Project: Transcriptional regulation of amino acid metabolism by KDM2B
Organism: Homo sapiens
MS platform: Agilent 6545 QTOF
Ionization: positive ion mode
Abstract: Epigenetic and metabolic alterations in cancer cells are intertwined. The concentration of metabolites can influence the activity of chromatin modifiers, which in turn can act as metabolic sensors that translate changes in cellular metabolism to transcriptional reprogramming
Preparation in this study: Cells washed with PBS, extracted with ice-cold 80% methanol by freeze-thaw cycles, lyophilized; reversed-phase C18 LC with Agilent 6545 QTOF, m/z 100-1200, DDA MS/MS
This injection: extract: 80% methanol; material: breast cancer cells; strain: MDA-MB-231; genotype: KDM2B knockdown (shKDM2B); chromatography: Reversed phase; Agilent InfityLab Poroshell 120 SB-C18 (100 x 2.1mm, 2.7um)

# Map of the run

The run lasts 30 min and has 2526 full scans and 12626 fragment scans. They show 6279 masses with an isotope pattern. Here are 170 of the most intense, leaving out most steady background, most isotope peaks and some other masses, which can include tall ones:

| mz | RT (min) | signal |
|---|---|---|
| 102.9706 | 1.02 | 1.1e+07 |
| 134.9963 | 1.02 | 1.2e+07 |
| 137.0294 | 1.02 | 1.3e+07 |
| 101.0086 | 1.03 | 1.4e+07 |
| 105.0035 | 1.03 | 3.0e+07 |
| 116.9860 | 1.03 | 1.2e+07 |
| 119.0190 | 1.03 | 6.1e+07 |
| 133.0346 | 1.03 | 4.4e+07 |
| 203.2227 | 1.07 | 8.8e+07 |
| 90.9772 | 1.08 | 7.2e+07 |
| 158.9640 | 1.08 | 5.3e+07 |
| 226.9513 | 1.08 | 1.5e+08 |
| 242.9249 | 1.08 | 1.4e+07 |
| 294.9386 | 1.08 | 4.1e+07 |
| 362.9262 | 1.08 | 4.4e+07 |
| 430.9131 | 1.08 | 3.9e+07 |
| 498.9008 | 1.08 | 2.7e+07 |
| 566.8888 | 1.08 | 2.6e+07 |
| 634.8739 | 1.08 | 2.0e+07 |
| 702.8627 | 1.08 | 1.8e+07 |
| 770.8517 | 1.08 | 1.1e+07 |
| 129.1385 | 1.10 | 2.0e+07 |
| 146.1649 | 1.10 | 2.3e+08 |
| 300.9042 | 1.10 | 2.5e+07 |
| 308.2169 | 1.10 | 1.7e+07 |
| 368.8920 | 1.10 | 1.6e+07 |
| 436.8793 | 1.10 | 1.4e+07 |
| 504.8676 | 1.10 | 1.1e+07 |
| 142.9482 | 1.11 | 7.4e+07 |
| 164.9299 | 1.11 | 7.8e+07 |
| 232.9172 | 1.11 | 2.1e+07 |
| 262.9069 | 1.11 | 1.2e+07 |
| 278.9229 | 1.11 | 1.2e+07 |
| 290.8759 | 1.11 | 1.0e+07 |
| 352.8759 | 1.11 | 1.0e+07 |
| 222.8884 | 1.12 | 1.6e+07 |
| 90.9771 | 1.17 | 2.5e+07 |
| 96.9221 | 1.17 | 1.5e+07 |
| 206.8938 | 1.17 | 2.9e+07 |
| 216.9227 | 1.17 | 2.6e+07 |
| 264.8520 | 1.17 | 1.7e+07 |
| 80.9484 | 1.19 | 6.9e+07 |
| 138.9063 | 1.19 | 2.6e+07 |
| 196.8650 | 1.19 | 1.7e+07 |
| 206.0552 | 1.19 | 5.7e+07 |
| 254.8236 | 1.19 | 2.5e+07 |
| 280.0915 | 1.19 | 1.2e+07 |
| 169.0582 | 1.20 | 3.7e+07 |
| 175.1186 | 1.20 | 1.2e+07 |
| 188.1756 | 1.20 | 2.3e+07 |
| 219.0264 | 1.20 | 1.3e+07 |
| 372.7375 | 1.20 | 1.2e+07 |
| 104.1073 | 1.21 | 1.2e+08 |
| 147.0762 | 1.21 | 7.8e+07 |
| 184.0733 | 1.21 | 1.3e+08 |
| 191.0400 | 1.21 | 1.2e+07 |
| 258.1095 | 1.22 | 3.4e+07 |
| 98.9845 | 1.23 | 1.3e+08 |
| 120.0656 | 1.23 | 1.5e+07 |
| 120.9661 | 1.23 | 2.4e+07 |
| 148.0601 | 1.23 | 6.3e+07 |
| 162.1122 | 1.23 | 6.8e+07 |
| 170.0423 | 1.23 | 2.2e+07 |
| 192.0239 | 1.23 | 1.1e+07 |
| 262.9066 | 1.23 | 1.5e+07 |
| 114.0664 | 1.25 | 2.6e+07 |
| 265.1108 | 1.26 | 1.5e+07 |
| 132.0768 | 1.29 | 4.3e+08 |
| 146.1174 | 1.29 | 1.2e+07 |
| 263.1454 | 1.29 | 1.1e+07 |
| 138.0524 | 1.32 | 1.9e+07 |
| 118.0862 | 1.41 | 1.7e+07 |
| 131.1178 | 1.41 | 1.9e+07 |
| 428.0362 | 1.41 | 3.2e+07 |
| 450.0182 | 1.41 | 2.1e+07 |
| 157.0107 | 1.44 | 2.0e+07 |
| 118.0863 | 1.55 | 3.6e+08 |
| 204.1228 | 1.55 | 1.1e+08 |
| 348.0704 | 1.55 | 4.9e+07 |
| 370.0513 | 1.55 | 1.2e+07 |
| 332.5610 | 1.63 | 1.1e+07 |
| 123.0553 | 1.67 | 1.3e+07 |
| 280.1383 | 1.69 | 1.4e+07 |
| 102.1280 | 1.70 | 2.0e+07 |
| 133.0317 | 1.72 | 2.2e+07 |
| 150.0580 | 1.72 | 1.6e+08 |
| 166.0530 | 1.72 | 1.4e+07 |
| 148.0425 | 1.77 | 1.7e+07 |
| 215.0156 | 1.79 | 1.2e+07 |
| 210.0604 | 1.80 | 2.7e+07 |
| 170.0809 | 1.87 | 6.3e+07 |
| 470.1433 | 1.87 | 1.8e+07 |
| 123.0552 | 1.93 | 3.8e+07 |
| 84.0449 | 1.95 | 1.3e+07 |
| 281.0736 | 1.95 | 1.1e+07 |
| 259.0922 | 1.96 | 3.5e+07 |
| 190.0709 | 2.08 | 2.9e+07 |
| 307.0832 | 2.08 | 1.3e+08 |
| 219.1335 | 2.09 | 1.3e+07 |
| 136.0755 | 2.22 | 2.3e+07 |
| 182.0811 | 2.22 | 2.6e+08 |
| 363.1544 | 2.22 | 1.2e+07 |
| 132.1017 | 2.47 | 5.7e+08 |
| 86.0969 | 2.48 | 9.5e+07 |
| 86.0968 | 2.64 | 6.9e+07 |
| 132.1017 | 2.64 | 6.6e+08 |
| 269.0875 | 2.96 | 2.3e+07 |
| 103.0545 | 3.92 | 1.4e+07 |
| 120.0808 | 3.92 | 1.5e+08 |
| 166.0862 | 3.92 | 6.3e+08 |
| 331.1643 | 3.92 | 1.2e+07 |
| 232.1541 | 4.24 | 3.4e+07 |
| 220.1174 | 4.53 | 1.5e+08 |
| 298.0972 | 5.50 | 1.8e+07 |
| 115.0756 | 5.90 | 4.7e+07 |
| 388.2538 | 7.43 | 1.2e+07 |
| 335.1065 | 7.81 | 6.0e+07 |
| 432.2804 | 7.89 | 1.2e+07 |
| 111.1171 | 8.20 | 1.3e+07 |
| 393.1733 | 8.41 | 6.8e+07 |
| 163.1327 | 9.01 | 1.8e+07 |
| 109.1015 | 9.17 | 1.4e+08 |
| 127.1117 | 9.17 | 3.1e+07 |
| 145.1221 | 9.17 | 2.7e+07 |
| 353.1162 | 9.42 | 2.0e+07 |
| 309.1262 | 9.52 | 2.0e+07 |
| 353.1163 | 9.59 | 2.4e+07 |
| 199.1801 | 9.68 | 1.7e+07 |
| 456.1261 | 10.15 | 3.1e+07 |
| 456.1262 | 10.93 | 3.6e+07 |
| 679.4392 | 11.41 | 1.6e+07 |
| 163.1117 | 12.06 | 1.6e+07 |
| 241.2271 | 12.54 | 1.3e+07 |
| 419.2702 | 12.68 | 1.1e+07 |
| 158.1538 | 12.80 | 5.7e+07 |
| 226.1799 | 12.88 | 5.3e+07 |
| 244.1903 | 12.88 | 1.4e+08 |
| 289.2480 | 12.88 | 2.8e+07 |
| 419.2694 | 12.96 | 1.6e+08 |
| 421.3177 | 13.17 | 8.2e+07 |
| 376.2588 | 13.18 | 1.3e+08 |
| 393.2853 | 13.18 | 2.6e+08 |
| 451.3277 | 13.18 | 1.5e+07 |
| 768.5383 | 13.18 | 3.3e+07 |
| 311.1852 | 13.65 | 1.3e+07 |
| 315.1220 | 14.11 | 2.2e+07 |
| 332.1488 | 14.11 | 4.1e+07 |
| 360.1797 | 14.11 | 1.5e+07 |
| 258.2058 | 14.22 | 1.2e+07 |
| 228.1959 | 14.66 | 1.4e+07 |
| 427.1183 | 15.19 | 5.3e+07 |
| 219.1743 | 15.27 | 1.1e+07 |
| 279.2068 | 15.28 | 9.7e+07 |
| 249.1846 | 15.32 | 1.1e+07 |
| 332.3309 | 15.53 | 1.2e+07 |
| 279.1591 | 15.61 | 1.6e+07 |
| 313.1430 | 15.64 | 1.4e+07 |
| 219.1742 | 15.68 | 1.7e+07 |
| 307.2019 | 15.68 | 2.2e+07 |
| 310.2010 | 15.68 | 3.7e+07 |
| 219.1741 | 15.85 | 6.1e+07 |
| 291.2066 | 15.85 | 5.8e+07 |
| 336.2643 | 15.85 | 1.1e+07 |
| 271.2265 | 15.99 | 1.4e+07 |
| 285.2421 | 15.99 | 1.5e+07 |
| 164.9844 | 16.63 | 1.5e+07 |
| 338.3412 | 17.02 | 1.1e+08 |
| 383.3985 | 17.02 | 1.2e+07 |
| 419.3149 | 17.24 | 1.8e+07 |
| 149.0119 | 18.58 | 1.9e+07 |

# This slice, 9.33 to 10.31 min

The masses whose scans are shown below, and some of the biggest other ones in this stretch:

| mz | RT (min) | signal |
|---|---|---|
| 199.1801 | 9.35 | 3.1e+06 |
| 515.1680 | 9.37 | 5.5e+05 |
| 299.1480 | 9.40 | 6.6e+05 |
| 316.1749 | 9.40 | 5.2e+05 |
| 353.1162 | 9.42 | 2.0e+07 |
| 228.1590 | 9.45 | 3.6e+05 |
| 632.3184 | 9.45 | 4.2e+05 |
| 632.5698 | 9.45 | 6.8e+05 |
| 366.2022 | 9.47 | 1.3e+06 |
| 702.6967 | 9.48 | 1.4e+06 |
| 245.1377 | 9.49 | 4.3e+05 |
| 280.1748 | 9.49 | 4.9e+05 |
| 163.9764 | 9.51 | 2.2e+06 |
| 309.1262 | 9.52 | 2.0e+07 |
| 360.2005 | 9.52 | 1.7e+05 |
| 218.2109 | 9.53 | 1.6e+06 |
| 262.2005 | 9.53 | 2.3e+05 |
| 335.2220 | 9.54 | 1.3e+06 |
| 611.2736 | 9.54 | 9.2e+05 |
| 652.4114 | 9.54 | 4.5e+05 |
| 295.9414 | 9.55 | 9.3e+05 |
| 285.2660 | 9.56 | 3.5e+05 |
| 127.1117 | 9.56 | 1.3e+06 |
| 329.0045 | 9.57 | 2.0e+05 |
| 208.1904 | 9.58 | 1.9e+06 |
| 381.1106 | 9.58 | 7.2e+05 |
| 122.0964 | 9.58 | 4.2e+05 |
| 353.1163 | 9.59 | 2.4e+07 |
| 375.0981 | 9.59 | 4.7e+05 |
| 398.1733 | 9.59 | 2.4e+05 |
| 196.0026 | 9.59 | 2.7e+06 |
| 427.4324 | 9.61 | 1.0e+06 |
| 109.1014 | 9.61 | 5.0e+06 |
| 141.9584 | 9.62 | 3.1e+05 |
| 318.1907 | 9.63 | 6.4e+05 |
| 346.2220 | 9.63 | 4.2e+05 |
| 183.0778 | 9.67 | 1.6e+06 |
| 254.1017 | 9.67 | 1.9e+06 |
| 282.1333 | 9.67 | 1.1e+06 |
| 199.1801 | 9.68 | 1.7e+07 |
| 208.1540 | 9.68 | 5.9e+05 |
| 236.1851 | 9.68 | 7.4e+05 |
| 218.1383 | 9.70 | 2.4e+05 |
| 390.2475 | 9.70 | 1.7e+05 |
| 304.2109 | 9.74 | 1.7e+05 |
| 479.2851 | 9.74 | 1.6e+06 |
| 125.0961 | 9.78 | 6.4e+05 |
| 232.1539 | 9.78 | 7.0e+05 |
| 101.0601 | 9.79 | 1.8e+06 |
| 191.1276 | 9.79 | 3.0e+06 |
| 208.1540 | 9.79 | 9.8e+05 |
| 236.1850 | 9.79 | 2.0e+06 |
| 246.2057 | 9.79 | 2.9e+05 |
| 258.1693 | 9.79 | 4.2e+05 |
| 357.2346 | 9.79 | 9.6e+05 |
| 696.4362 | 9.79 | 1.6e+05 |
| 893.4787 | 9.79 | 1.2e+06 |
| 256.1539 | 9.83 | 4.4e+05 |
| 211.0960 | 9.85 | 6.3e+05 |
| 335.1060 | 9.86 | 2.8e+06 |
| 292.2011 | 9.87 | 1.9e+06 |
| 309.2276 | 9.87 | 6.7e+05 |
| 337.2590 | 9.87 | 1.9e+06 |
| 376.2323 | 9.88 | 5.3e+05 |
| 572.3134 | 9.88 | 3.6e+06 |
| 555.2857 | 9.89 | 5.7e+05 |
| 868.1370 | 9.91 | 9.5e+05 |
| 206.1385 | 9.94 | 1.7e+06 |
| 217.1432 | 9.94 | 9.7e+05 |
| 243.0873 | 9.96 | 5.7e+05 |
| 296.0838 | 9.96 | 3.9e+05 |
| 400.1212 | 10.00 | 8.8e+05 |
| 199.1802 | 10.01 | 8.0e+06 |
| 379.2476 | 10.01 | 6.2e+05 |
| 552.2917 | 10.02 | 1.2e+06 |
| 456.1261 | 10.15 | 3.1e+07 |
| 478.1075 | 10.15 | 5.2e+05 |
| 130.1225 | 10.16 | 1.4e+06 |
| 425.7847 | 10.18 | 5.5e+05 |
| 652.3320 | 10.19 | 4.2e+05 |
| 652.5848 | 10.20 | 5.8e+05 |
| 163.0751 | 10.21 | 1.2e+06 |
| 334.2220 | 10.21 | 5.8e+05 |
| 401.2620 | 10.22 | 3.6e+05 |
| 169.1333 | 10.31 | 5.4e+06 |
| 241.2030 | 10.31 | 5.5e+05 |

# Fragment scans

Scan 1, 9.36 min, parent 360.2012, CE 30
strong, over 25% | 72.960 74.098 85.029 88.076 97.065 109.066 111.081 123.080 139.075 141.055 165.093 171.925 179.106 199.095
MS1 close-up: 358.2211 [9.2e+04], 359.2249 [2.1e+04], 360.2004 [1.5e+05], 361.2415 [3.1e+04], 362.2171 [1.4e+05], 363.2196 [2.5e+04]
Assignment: Best ion formula, uncertain: C17H30NO7+. A better scan would help confirm this. Estimated probability 0.77.
Annotated peaks:
  74.098 C4H12N+
  85.029 C4H5O2+
  88.076 C4H10NO+
  97.065 C6H9O+
  109.066 C7H9O+
  111.081 C7H11O+
  123.080 C8H11O+
  139.075 C8H11O2+
  141.055 C7H9O3+

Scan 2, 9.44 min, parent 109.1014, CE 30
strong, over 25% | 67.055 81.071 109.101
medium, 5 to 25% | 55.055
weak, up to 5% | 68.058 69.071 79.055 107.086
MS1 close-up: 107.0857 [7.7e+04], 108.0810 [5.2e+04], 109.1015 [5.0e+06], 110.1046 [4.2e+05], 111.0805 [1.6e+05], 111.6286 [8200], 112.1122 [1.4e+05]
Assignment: The ion is C8H13+. Estimated probability 1.00.
Annotated peaks:
  55.055 C4H7+ (C4H6 lost)
  67.055 C5H7+ (C3H6 lost)
  81.071 C6H9+ (C2H4 lost)
  109.101 precursor

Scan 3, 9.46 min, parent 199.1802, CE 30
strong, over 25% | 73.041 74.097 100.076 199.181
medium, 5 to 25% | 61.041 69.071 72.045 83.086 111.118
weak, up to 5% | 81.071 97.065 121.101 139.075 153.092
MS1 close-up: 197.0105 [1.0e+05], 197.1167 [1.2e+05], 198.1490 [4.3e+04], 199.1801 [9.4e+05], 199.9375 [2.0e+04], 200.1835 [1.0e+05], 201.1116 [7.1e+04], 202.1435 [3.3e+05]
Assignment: Ion C11H23N2O+, likely [M+H]+ of C11H22N2O; structure open. Estimated probability 0.91.
Structure candidates for C11H22N2O [M+H]+, most likely first:
  3-cyclohexyl-1,1-diethylurea, CCN(CC)C(=O)NC1CCCCC1 0.10
  none of these 0.90
Annotated peaks:
  69.071 C5H9+
  72.045 C3H6NO+
  73.041 C2H5N2O+
  74.097 C4H12N+
  81.071 C6H9+
  83.086 C6H11+
  97.065 C6H9O+
  100.076 C5H10NO+ (C6H13N lost)
  111.118 C8H15+ (C3H8N2O lost)
  121.101 C9H13+
  199.181 precursor

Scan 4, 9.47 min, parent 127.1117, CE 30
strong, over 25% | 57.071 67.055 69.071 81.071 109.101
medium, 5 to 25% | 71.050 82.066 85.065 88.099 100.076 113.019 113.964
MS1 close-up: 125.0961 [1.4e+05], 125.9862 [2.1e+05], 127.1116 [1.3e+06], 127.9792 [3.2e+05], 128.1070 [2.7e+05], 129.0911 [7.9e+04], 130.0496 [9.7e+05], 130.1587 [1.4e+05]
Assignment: Ion C8H15O+, likely [M+H]+ of C8H14O; structure open. Estimated probability 0.95. Likely class: Organooxygen compounds.
Structure candidates for C8H14O [M+H]+, most likely first:
  sulcatone, CC(=O)CCC=C(C)C 0.44
  5-Octen-2-one, CCC=CCCC(C)=O 0.05
  3,5-dimethylcyclohexanone, CC1CC(=O)CC(C)C1 0.04
  5-Methyl-5-hepten-2-one, CC=C(C)CCC(C)=O 0.03
  none of these 0.44
Annotated peaks:
  57.071 C4H9+ (C4H6O lost)
  67.055 C5H7+ (C3H8O lost)
  69.071 C5H9+ (C3H6O lost)
  71.050 C4H7O+ (C4H8 lost)
  81.071 C6H9+ (C2H6O lost)
  85.065 C5H9O+ (C3H6 lost)
  109.101 C8H13+ (H2O lost)

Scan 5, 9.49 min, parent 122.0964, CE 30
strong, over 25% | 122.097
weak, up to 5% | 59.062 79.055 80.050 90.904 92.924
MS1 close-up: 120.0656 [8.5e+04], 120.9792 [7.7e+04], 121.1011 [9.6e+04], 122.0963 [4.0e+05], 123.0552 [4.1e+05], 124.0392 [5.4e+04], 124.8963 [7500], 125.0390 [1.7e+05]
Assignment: The ion is C8H12N+. Estimated probability 0.92.
Structure candidates for C8H11N [M+H]+, most likely first:
  2-prop-1-enyl-2,3-dihydropyridine, CC=CC1CC=CC=N1 0.14
  none of these 0.86
Annotated peaks:
  79.055 C6H7+ (C2H5N lost)
  80.050 C5H6N+ (C3H6 lost)
  122.097 precursor

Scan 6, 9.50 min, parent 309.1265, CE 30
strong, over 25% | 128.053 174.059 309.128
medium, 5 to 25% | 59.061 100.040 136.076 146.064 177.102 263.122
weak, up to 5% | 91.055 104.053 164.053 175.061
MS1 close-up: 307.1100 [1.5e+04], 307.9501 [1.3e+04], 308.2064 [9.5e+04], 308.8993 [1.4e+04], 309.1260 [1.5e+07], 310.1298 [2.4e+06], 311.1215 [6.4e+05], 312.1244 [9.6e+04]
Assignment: Likely benzylpenilloic acid, CC1(C)SC(CNC(=O)Cc2ccccc2)NC1C(=O)O (C15H20N2O3S, [M+H]+). Estimated probability 0.78.
Structure candidates for C15H20N2O3S [M+H]+, most likely first:
  benzylpenilloic acid, CC1(C)SC(CNC(=O)Cc2ccccc2)NC1C(=O)O 0.78
  none of these 0.22
Annotated peaks:
  59.061 C2H7N2+
  100.040 C4H6NO2+
  128.053 C6H10NS+
  136.076 C8H10NO+ (piece *NC(=O)Cc1ccccc1)
  146.064 C6H12NOS+
  174.059 C7H12NO2S+ (piece *CC1NC(C(=O)O)C(C)(C)S1)
  263.122 C14H19N2OS+ (CH2O2 lost)
  309.128 precursor

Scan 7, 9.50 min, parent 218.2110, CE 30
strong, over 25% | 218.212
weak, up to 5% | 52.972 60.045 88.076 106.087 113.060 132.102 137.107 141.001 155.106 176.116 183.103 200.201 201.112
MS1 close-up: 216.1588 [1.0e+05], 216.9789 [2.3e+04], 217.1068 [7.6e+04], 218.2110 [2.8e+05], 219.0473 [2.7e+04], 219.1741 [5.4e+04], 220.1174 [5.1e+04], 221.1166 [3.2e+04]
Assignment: The ion is C12H28NO2+.

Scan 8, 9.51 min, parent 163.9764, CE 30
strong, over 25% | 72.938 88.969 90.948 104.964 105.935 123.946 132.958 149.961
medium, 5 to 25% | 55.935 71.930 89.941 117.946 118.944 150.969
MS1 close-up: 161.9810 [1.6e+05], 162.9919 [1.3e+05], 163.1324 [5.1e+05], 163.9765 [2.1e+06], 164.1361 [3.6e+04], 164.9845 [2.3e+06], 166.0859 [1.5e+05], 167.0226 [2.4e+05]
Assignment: Reads as inorganic or metal-containing ion. Estimated probability 0.80.

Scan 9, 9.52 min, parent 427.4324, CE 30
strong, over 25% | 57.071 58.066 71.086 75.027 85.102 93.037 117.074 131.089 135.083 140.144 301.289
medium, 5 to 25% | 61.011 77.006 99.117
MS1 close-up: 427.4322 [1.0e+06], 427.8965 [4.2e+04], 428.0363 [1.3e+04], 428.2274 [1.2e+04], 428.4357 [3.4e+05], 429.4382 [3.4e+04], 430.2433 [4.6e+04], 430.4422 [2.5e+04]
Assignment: Low-mass fragments fit 140.144 C9H18N+, 99.117 C7H15+, 85.102 C6H13+, 71.086 C5H11+, 58.066 C3H8N+. Formula: undetermined. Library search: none.

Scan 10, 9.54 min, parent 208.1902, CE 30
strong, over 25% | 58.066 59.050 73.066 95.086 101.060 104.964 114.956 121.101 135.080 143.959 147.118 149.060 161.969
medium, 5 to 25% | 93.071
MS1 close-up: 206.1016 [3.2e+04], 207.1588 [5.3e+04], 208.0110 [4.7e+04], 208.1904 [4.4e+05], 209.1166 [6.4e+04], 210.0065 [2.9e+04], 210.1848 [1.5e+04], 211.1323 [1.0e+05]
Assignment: Best ion formula, uncertain: C10H26NO3+. The call may need more than this one scan.

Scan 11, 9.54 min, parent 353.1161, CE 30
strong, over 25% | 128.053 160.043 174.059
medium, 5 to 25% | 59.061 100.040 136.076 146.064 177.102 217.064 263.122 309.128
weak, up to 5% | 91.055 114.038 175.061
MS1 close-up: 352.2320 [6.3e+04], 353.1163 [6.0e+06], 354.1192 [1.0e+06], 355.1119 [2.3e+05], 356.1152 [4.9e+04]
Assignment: [M+H]+ of C16H20N2O5S; best candidate, uncertain: Benzylpenicilloic acid, CC1(C)SC(C(NC(=O)Cc2ccccc2)C(=O)O)NC1C(=O)O. Estimated probability 0.69.
Structure candidates for C16H20N2O5S [M+H]+, most likely first:
  Benzylpenicilloic acid, CC1(C)SC(C(NC(=O)Cc2ccccc2)C(=O)O)NC1C(=O)O 0.69
  CC1(C)C(C(=O)O)N2C(=O)C(NC(=O)Cc3ccccc3)C2[SH]1O 0.07
  none of these 0.24
Annotated peaks:
  59.061 C2H7N2+
  91.055 C7H7+
  100.040 C4H6NO2+
  114.038 C5H8NS+
  128.053 C6H10NS+
  136.076 C8H10NO+
  146.064 C6H12NOS+
  160.043 C6H10NO2S+
  174.059 C7H12NO2S+
  263.122 C14H19N2OS+ (C2H2O4 lost)
  309.128 C15H21N2O3S+ (CO2 lost)

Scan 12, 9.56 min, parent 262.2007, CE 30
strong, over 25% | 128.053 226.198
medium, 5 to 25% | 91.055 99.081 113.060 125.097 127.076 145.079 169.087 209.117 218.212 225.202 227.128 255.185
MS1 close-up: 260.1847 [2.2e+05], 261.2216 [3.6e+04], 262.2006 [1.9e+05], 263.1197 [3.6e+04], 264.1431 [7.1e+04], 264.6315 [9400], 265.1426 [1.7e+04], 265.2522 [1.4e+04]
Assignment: Best ion formula, uncertain: C13H28NO4+. The call may need more than this one scan.

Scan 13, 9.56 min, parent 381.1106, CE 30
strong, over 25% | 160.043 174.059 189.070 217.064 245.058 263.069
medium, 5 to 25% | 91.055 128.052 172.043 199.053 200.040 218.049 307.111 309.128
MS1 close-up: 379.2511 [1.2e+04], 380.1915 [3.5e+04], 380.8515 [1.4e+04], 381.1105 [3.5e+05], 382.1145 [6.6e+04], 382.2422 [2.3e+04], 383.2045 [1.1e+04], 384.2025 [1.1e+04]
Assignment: Ion C17H21N2O6S+, likely [M+H]+ of C17H20N2O6S; structure open. Estimated probability 0.85.
Structure candidates for C17H20N2O6S [M+H]+, most likely first:
  CC1(C)SC(C(NC(=O)Cc2ccccc2)C(=O)O)N(C=O)C1C(=O)O 0.43
  none of these 0.57
Annotated peaks:
  91.055 C7H7+
  160.043 C6H10NO2S+
  172.043 C7H10NO2S+
  174.059 C7H12NO2S+
  199.053 C8H11N2O2S+
  218.049 C8H12NO4S+
  307.111 C15H19N2O3S+ (C2H2O3 lost)
  309.128 C15H21N2O3S+ (C2O3 lost)

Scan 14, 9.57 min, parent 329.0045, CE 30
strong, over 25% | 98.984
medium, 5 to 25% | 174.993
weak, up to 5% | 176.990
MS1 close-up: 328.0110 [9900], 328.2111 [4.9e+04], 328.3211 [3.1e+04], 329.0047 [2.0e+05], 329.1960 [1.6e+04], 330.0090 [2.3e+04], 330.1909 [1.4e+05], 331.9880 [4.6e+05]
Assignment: Ranked ion formulas (unconfirmed): C6H11N4O8P2+ 0.09. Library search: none.

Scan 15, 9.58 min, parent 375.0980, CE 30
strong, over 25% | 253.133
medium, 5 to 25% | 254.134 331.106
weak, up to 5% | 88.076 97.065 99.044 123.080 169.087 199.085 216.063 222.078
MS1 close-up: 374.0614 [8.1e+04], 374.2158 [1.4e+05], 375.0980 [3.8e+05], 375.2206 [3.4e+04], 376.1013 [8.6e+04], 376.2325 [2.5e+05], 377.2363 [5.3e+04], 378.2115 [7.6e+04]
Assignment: Comes out with scan 11, and together they fit one molecule, C16H20N2O5S, as [M+H]+ there and [M+Na]+ here. That would make the ion C16H20N2NaO5S+.
Structure candidates for C16H20N2O5S [M+Na]+, most likely first:
  Benzylpenicilloic acid, CC1(C)SC(C(NC(=O)Cc2ccccc2)C(=O)O)NC1C(=O)O 0.46
  none of these 0.54
Annotated peaks:
  199.085 C10H12N2NaO+
  222.078 C11H12NO4+
  253.133 C14H18N2NaO+

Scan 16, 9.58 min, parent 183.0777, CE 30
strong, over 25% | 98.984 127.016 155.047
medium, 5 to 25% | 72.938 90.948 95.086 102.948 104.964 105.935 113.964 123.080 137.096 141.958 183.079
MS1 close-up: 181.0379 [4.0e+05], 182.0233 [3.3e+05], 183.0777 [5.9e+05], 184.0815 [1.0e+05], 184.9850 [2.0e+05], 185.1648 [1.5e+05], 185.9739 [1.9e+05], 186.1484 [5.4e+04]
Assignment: Likely Triethyl phosphate, CCOP(=O)(OCC)OCC or a close isomer (C6H15O4P, [M+H]+). Estimated probability 0.74.
Structure candidates for C6H15O4P [M+H]+, most likely first:
  Triethyl phosphate, CCOP(=O)(OCC)OCC 0.50
  none of these 0.50
Annotated peaks:
  98.984 H4O4P+ (C6H12 lost)
  127.016 C2H8O4P+ (C4H8 lost)
  155.047 C4H12O4P+ (C2H4 lost)
  183.079 precursor

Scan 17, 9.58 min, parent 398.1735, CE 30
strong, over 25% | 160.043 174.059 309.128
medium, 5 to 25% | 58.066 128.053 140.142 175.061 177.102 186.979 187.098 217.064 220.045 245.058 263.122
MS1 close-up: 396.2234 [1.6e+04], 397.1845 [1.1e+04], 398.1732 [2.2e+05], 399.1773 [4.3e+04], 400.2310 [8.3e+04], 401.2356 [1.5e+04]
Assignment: Low-mass fragments fit 58.066 C3H8N+. Ranked ion formulas (unconfirmed): C18H28N3O5S+ 0.29. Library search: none.

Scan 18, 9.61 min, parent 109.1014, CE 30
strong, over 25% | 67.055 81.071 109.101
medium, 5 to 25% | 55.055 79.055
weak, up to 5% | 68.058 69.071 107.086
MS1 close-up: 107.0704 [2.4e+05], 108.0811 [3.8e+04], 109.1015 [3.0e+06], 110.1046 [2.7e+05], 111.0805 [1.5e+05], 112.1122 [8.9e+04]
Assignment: The ion is C8H13+. Estimated probability 1.00.
Annotated peaks:
  55.055 C4H7+ (C4H6 lost)
  67.055 C5H7+ (C3H6 lost)
  79.055 C6H7+ (C2H6 lost)
  81.071 C6H9+ (C2H4 lost)
  109.101 precursor

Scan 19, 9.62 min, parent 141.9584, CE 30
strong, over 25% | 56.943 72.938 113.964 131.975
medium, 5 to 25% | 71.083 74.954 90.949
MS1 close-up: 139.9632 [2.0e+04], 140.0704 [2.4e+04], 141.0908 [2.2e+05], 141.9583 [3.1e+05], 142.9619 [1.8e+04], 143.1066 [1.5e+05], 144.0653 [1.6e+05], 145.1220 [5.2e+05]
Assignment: Reads as inorganic or metal-containing ion. Estimated probability 0.80.

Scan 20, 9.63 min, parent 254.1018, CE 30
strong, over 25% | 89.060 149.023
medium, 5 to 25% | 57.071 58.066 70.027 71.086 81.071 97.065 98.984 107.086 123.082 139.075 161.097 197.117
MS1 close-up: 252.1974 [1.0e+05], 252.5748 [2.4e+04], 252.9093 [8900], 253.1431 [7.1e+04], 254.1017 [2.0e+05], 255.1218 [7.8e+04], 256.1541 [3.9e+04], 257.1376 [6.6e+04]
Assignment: Best ion formula, uncertain: C12H16NO5+. Estimated probability 0.51.
Annotated peaks:
  57.071 C4H9+
  71.086 C5H11+
  81.071 C6H9+
  89.060 C4H9O2+
  97.065 C6H9O+
  107.086 C8H11+
  123.082 C8H11O+
  139.075 C8H11O2+
  149.023 C8H5O3+
  161.097 C11H13O+ (CH3NO4 lost)

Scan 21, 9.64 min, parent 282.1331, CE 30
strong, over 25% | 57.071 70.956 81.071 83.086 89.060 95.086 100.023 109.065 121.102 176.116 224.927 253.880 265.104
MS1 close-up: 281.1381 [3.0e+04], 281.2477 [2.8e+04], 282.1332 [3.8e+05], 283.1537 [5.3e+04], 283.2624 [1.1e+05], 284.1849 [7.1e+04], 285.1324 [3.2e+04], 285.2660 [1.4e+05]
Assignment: The ion is C14H20NO5+. Estimated probability 0.90.
Annotated peaks:
  57.071 C4H9+
  81.071 C6H9+
  83.086 C6H11+
  89.060 C4H9O2+
  95.086 C7H11+
  109.065 C7H9O+
  121.102 C9H13+

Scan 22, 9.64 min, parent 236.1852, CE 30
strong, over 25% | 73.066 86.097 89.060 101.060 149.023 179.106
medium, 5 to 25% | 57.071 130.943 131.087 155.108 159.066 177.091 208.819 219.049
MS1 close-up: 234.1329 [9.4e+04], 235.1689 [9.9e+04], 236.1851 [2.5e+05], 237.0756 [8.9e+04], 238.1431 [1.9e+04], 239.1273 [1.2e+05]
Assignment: The ion is C11H26NO4+. Estimated probability 0.95.
Annotated peaks:
  57.071 C4H9+
  73.066 C4H9O+
  86.097 C5H12N+
  89.060 C4H9O2+
  101.060 C5H9O2+
  155.108 C9H15O2+

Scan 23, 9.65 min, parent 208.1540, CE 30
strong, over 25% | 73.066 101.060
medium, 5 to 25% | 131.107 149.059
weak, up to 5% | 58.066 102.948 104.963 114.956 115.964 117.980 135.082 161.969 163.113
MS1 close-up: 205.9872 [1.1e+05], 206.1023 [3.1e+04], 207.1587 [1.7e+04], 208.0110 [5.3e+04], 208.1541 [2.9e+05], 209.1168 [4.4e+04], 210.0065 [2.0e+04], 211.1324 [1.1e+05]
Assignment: Ion C9H22NO4+, likely [M+NH4]+ of C9H18O4; structure open. Estimated probability 0.99.
Structure candidates for C9H18O4 [M+NH4]+, most likely first:
  1-(1-methoxypropan-2-yloxy)propan-2-yl acetate, COCC(C)OCC(C)OC(C)=O 0.24
  2-(1-methoxypropan-2-yloxy)propyl acetate, COCC(C)OC(C)COC(C)=O 0.05
  2-(2-methoxypropoxy)propyl acetate, COC(C)COC(C)COC(C)=O 0.05
  none of these 0.66
Annotated peaks:
  73.066 C4H9O+
  101.060 C5H9O2+
  131.107 C7H15O2+ (C2H7NO2 lost)

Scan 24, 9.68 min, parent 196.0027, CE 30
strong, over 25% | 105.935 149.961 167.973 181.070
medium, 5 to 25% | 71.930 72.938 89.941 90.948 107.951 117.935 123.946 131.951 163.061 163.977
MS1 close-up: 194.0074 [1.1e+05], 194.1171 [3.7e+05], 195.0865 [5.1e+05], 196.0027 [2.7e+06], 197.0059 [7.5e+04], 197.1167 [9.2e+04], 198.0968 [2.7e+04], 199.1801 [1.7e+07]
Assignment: Reads as inorganic or metal-containing ion. Estimated probability 0.80.

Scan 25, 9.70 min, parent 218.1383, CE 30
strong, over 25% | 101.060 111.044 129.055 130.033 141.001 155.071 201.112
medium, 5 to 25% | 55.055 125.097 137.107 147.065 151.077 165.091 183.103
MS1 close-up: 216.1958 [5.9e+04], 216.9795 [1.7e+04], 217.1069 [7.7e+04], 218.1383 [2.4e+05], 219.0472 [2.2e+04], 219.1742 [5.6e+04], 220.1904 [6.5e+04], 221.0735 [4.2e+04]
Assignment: Ion C10H20NO4+, likely [M+NH4]+ of C10H16O4; structure open. Estimated probability 0.95.
Structure candidates for C10H16O4 [M+NH4]+, most likely first:
  1,6-dioxacyclododecane-7,12-dione, O=C1CCCCC(=O)OCCCCO1 0.18
  3-methyl-1,5-dioxacycloundecane-6,11-dione, CC1COC(=O)CCCCC(=O)OC1 0.08
  2,3-dimethyl-1,4-dioxecane-5,10-dione, CC1OC(=O)CCCCC(=O)OC1C 0.07
  2-methyl-1,5-dioxacycloundecane-6,11-dione, CC1CCOC(=O)CCCCC(=O)O1 0.05
  2,2-dimethyl-1,4-dioxecane-5,10-dione, CC1(C)COC(=O)CCCCC(=O)O1 0.04
  none of these 0.58
Annotated peaks:
  55.055 C4H7+
  101.060 C5H9O2+
  111.044 C6H7O2+
  125.097 C8H13O+ (C2H7NO3 lost)
  129.055 C6H9O3+ (C4H11NO lost)
  147.065 C6H11O4+ (C4H9N lost)
  151.077 C9H11O2+
  155.071 C8H11O3+
  165.091 C10H13O2+ (2 H2O + NH3 lost)
  183.103 C10H15O3+ (H2O + NH3 lost)

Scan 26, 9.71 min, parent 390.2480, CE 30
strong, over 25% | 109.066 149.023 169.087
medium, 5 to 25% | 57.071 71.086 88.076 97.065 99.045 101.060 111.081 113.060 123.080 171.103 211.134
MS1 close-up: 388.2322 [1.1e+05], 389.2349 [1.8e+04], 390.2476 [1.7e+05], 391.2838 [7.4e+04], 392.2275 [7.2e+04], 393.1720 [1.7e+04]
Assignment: The ion is C19H36NO7+. Estimated probability 0.96.
Annotated peaks:
  57.071 C4H9+
  71.086 C5H11+
  97.065 C6H9O+
  99.045 C5H7O2+
  101.060 C5H9O2+
  109.066 C7H9O+
  111.081 C7H11O+
  113.060 C6H9O2+
  123.080 C8H11O+
  149.023 C8H5O3+
  169.087 C9H13O3+
  171.103 C9H15O3+
  211.134 C12H19O3+

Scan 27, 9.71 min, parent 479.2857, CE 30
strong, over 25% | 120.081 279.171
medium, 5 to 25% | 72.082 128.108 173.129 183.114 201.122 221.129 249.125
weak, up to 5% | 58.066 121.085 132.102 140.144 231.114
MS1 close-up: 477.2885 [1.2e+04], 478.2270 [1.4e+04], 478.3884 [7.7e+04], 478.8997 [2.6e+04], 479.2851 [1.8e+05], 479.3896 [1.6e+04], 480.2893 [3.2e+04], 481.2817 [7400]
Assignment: Ion C24H39N4O6+, likely [M+H]+ of C24H38N4O6; structure open. Estimated probability 1.00. Likely class: Polypeptides.
Annotated peaks:
  58.066 C3H8N+
  72.082 C4H10N+
  120.081 C8H10N+
  128.108 C7H14NO+
  140.144 C9H18N+
  173.129 C8H17N2O2+
  183.114 C9H15N2O2+
  221.129 C12H17N2O2+
  249.125 C13H17N2O3+
  279.171 C15H23N2O3+

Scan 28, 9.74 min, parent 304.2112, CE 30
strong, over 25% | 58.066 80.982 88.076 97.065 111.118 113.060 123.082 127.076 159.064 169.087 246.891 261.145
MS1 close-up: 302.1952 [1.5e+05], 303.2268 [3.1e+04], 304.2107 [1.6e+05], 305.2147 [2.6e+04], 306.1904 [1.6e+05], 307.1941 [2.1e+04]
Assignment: Best ion formula, uncertain: C15H30NO5+. A better scan would help confirm this. Estimated probability 0.77.
Annotated peaks:
  58.066 C3H8N+
  88.076 C4H10NO+
  97.065 C6H9O+
  111.118 C8H15+
  113.060 C6H9O2+
  123.082 C8H11O+
  127.076 C7H11O2+

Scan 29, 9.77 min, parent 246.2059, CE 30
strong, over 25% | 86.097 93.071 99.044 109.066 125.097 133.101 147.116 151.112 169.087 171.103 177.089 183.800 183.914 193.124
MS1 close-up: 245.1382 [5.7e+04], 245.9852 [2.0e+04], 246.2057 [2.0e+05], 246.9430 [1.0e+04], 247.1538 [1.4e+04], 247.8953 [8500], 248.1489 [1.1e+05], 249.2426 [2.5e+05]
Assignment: Best ion formula, uncertain: C13H28NO3+. Estimated probability 0.61.
Annotated peaks:
  86.097 C5H12N+
  93.071 C7H9+
  99.044 C5H7O2+
  109.066 C7H9O+
  125.097 C8H13O+
  133.101 C10H13+
  151.112 C10H15O+

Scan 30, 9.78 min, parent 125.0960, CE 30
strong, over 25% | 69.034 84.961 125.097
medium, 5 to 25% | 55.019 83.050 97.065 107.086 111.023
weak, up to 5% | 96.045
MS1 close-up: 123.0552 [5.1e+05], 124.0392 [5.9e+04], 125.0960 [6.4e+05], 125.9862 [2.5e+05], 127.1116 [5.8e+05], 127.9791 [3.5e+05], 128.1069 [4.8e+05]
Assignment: Ion C8H13O+, likely [M+H]+ of C8H12O; structure open. Estimated probability 0.88.
Structure candidates for C8H12O [M+H]+, most likely first:
  3,5-Dimethyl-2-cyclohexen-1-one, CC1=CC(=O)CC(C)C1 0.13
  2-methylhepta-2,5-dien-4-one, CC=CC(=O)C=C(C)C 0.12
  3,6-dimethylcyclohex-2-en-1-one, CC1=CC(=O)C(C)CC1 0.04
  none of these 0.71
Annotated peaks:
  55.019 C3H3O+ (C5H10 lost)
  69.034 C4H5O+ (C4H8 lost)
  83.050 C5H7O+ (C3H6 lost)
  97.065 C6H9O+ (C2H4 lost)
  107.086 C8H11+ (H2O lost)
  125.097 precursor

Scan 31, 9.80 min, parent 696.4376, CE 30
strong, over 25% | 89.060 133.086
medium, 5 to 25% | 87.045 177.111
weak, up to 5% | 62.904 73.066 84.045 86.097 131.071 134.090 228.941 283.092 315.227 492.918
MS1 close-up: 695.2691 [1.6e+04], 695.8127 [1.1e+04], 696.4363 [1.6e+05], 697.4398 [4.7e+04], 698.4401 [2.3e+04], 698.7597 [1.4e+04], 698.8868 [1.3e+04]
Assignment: Likely HO-PEG15-OH, OCCOCCOCCOCCOCCOCCOCCOCCOCCOCCOCCOCCOCCOCCOCCO (C30H62O16, [M+NH4]+). Estimated probability 0.88.
Structure candidates for C30H62O16 [M+NH4]+, most likely first:
  HO-PEG15-OH, OCCOCCOCCOCCOCCOCCOCCOCCOCCOCCOCCOCCOCCOCCOCCO 0.88
  none of these 0.12
Annotated peaks:
  87.045 C4H7O2+
  89.060 C4H9O2+ (piece *CCOCCO)
  131.071 C6H11O3+
  133.086 C6H13O3+ (piece *CCOCCOCCO)

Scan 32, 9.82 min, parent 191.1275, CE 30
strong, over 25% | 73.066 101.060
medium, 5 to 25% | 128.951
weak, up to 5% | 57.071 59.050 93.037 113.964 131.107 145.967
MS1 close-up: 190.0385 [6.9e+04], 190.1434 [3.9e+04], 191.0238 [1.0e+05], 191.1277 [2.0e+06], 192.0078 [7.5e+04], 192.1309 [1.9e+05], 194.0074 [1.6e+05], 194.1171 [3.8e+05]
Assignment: Ion C9H19O4+, likely [M+H]+ of C9H18O4; structure open. Estimated probability 0.97.
Structure candidates for C9H18O4 [M+H]+, most likely first:
  1-(1-methoxypropan-2-yloxy)propan-2-yl acetate, COCC(C)OCC(C)OC(C)=O 0.43
  2-(1-methoxypropan-2-yloxy)propyl acetate, COCC(C)OC(C)COC(C)=O 0.06
  2-(2-methoxypropoxy)propyl acetate, COC(C)COC(C)COC(C)=O 0.04
  none of these 0.47
Annotated peaks:
  73.066 C4H9O+
  101.060 C5H9O2+ (C4H10O2 lost)

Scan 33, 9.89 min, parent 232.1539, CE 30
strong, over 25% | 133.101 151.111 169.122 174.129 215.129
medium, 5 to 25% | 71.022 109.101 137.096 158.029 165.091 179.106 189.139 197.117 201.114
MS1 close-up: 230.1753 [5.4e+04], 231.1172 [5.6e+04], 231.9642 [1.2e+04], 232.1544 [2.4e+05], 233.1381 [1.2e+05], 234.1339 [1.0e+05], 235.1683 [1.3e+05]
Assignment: Ion C11H22NO4+, likely [M+NH4]+ of C11H18O4; structure open. A better scan would help confirm this. Estimated probability 0.91.
Annotated peaks:
  109.101 C8H13+
  133.101 C10H13+
  137.096 C9H13O+
  151.111 C10H15O+
  165.091 C10H13O2+
  169.122 C10H17O2+ (CH5NO2 lost)
  197.117 C11H17O3+ (H2O + NH3 lost)
  215.129 C11H19O4+ (NH3 lost)

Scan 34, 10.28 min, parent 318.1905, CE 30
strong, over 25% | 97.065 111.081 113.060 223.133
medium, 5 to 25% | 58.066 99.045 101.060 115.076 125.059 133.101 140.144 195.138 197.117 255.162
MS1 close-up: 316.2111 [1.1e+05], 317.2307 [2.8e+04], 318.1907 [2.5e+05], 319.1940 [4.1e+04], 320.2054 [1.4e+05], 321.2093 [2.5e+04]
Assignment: Ion C15H28NO6+, likely [M+NH4]+ of C15H24O6; structure open. Estimated probability 0.80.
Annotated peaks:
  97.065 C6H9O+
  99.045 C5H7O2+
  101.060 C5H9O2+
  111.081 C7H11O+
  113.060 C6H9O2+
  115.076 C6H11O2+
  125.059 C7H9O2+
  133.101 C10H13+
  197.117 C11H17O3+
  223.133 C13H19O3+

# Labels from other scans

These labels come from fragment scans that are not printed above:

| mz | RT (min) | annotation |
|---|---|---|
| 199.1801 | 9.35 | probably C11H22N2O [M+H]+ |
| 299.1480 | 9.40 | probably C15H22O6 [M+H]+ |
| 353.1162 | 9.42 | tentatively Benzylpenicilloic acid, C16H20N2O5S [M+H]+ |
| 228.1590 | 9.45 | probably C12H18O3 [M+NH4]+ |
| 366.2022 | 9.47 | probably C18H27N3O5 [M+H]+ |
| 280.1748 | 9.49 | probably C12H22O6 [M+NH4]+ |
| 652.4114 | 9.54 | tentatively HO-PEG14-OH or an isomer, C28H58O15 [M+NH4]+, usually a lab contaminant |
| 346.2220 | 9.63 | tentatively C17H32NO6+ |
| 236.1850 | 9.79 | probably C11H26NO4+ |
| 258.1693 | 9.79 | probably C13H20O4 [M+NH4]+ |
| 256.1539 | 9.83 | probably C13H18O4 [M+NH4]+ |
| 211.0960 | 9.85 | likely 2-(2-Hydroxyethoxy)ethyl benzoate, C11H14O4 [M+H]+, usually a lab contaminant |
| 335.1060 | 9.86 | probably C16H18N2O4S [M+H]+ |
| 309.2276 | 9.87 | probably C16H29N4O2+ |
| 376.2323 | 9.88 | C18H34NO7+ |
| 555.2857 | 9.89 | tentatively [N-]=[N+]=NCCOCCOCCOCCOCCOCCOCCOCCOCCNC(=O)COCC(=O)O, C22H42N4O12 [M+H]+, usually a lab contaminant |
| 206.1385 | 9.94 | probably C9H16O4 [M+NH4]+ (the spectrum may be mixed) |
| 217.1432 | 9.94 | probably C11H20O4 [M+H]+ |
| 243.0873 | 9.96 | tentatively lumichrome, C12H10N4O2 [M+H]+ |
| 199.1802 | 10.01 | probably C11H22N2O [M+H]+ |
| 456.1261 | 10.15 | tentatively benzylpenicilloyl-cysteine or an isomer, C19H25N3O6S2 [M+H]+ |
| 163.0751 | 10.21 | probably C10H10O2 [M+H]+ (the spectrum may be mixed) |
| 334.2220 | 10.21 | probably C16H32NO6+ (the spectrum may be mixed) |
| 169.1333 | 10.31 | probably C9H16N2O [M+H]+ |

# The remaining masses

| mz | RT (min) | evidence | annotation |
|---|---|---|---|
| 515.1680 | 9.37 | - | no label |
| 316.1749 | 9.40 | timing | probably [M+NH4]+ of the molecule that gives 299.1480 (C15H22O6) |
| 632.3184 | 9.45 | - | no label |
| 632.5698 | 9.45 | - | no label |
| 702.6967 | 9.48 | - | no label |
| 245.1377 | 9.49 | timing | probably [M+H-H2O]+ of the molecule that gives 280.1748 (C12H22O6) |
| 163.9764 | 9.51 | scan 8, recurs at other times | probably an inorganic or metal-containing ion (perhaps background, or a peak's tail) |
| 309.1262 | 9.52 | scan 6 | likely benzylpenilloic acid, C15H20N2O3S [M+H]+ |
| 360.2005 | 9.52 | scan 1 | tentatively C17H30NO7+ |
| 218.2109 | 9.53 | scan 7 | probably C12H28NO2+ |
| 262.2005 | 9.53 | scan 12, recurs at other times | tentatively C13H28NO4+ (perhaps background, or a peak's tail) |
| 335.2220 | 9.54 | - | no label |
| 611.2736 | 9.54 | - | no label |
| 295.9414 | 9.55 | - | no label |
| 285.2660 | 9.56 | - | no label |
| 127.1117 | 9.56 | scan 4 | probably C8H14O [M+H]+ |
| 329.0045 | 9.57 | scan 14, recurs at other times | no label (perhaps background, or a peak's tail) |
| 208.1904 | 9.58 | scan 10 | tentatively C10H26NO3+ |
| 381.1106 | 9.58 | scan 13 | probably C17H20N2O6S [M+H]+ |
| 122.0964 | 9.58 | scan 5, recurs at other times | C8H12N+ (perhaps background, or a peak's tail) |
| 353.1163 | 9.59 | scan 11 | tentatively Benzylpenicilloic acid, C16H20N2O5S [M+H]+ |
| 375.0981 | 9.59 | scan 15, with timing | probably [M+Na]+ of the molecule that gives 353.1163 (tentatively Benzylpenicilloic acid) |
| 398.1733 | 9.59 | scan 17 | no label |
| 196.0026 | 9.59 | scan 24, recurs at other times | probably an inorganic or metal-containing ion (perhaps background, or a peak's tail) |
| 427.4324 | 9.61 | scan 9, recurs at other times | no label (perhaps background, or a peak's tail) |
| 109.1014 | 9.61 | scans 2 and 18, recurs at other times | C8H13+ (perhaps background, or a peak's tail) |
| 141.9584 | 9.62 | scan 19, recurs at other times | probably an inorganic or metal-containing ion (perhaps background, or a peak's tail) |
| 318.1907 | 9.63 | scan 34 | probably C15H24O6 [M+NH4]+ |
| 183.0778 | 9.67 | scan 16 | likely Triethyl phosphate or an isomer, C6H15O4P [M+H]+, usually a lab contaminant |
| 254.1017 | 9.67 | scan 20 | tentatively C12H16NO5+ |
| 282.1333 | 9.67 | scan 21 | C14H20NO5+ |
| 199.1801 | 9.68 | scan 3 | probably C11H22N2O [M+H]+ |
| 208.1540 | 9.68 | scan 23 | probably C9H18O4 [M+NH4]+ |
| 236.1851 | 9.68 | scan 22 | C11H26NO4+ |
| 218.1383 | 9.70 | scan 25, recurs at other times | probably C10H16O4 [M+NH4]+ (perhaps background, or a peak's tail) |
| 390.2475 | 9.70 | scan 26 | C19H36NO7+ |
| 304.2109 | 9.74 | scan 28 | tentatively C15H30NO5+ |
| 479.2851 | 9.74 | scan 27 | probably C24H38N4O6 [M+H]+ |
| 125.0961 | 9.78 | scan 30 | probably C8H12O [M+H]+ |
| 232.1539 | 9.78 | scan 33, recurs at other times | probably C11H18O4 [M+NH4]+ (perhaps background, or a peak's tail) |
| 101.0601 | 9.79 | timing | probably an in-source fragment of the molecule that gives 191.1276 (C9H18O4) |
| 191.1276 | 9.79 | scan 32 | probably C9H18O4 [M+H]+ |
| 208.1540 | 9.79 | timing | probably [M+NH4]+ of the molecule that gives 191.1276 (C9H18O4) |
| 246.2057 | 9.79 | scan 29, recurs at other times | tentatively C13H28NO3+ (perhaps background, or a peak's tail) |
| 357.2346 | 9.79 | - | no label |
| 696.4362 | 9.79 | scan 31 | likely HO-PEG15-OH, C30H62O16 [M+NH4]+, usually a lab contaminant |
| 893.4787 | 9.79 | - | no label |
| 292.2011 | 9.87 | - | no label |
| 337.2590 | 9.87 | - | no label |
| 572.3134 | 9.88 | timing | probably [M+NH4]+ of the molecule that gives 555.2857 (C22H42N4O12), usually a lab contaminant |
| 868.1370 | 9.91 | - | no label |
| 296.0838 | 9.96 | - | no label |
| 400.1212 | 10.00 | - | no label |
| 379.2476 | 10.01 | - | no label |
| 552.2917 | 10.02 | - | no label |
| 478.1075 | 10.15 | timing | probably [M+Na]+ of the molecule that gives 456.1261 (tentatively benzylpenicilloyl-cysteine or an isomer) |
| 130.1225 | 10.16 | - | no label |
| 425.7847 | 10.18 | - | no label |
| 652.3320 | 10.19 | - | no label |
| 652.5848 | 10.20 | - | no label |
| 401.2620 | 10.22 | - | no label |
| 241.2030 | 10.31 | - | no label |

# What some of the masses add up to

- At 9.40 min, 2 masses probably come from one molecule, C15H22O6: 299.1480 [M+H]+ and 316.1749 [M+NH4]+.
- At 9.49 min, 2 masses probably come from one molecule, C12H22O6: 280.1748 [M+NH4]+ and 245.1377 [M+H-H2O]+.
- At 9.59 min, 2 masses probably come from one molecule, tentatively Benzylpenicilloic acid (C16H20N2O5S): 353.1163 [M+H]+ and 375.0981 [M+Na]+.
- At 9.79 min, 3 masses probably come from one molecule, C9H18O4: 191.1276 [M+H]+, 208.1540 [M+NH4]+ and 101.0601 fragment.
- At 9.89 min, 2 masses probably come from one molecule, tentatively [N-]=[N+]=NCCOCCOCCOCCOCCOCCOCCOCCOCCNC(=O)COCC(=O)O (C22H42N4O12), usually a lab contaminant: 555.2857 [M+H]+ and 572.3134 [M+NH4]+.
- At 10.15 min, 2 masses probably come from one molecule, tentatively benzylpenicilloyl-cysteine or an isomer (C19H25N3O6S2): 456.1261 [M+H]+ and 478.1075 [M+Na]+.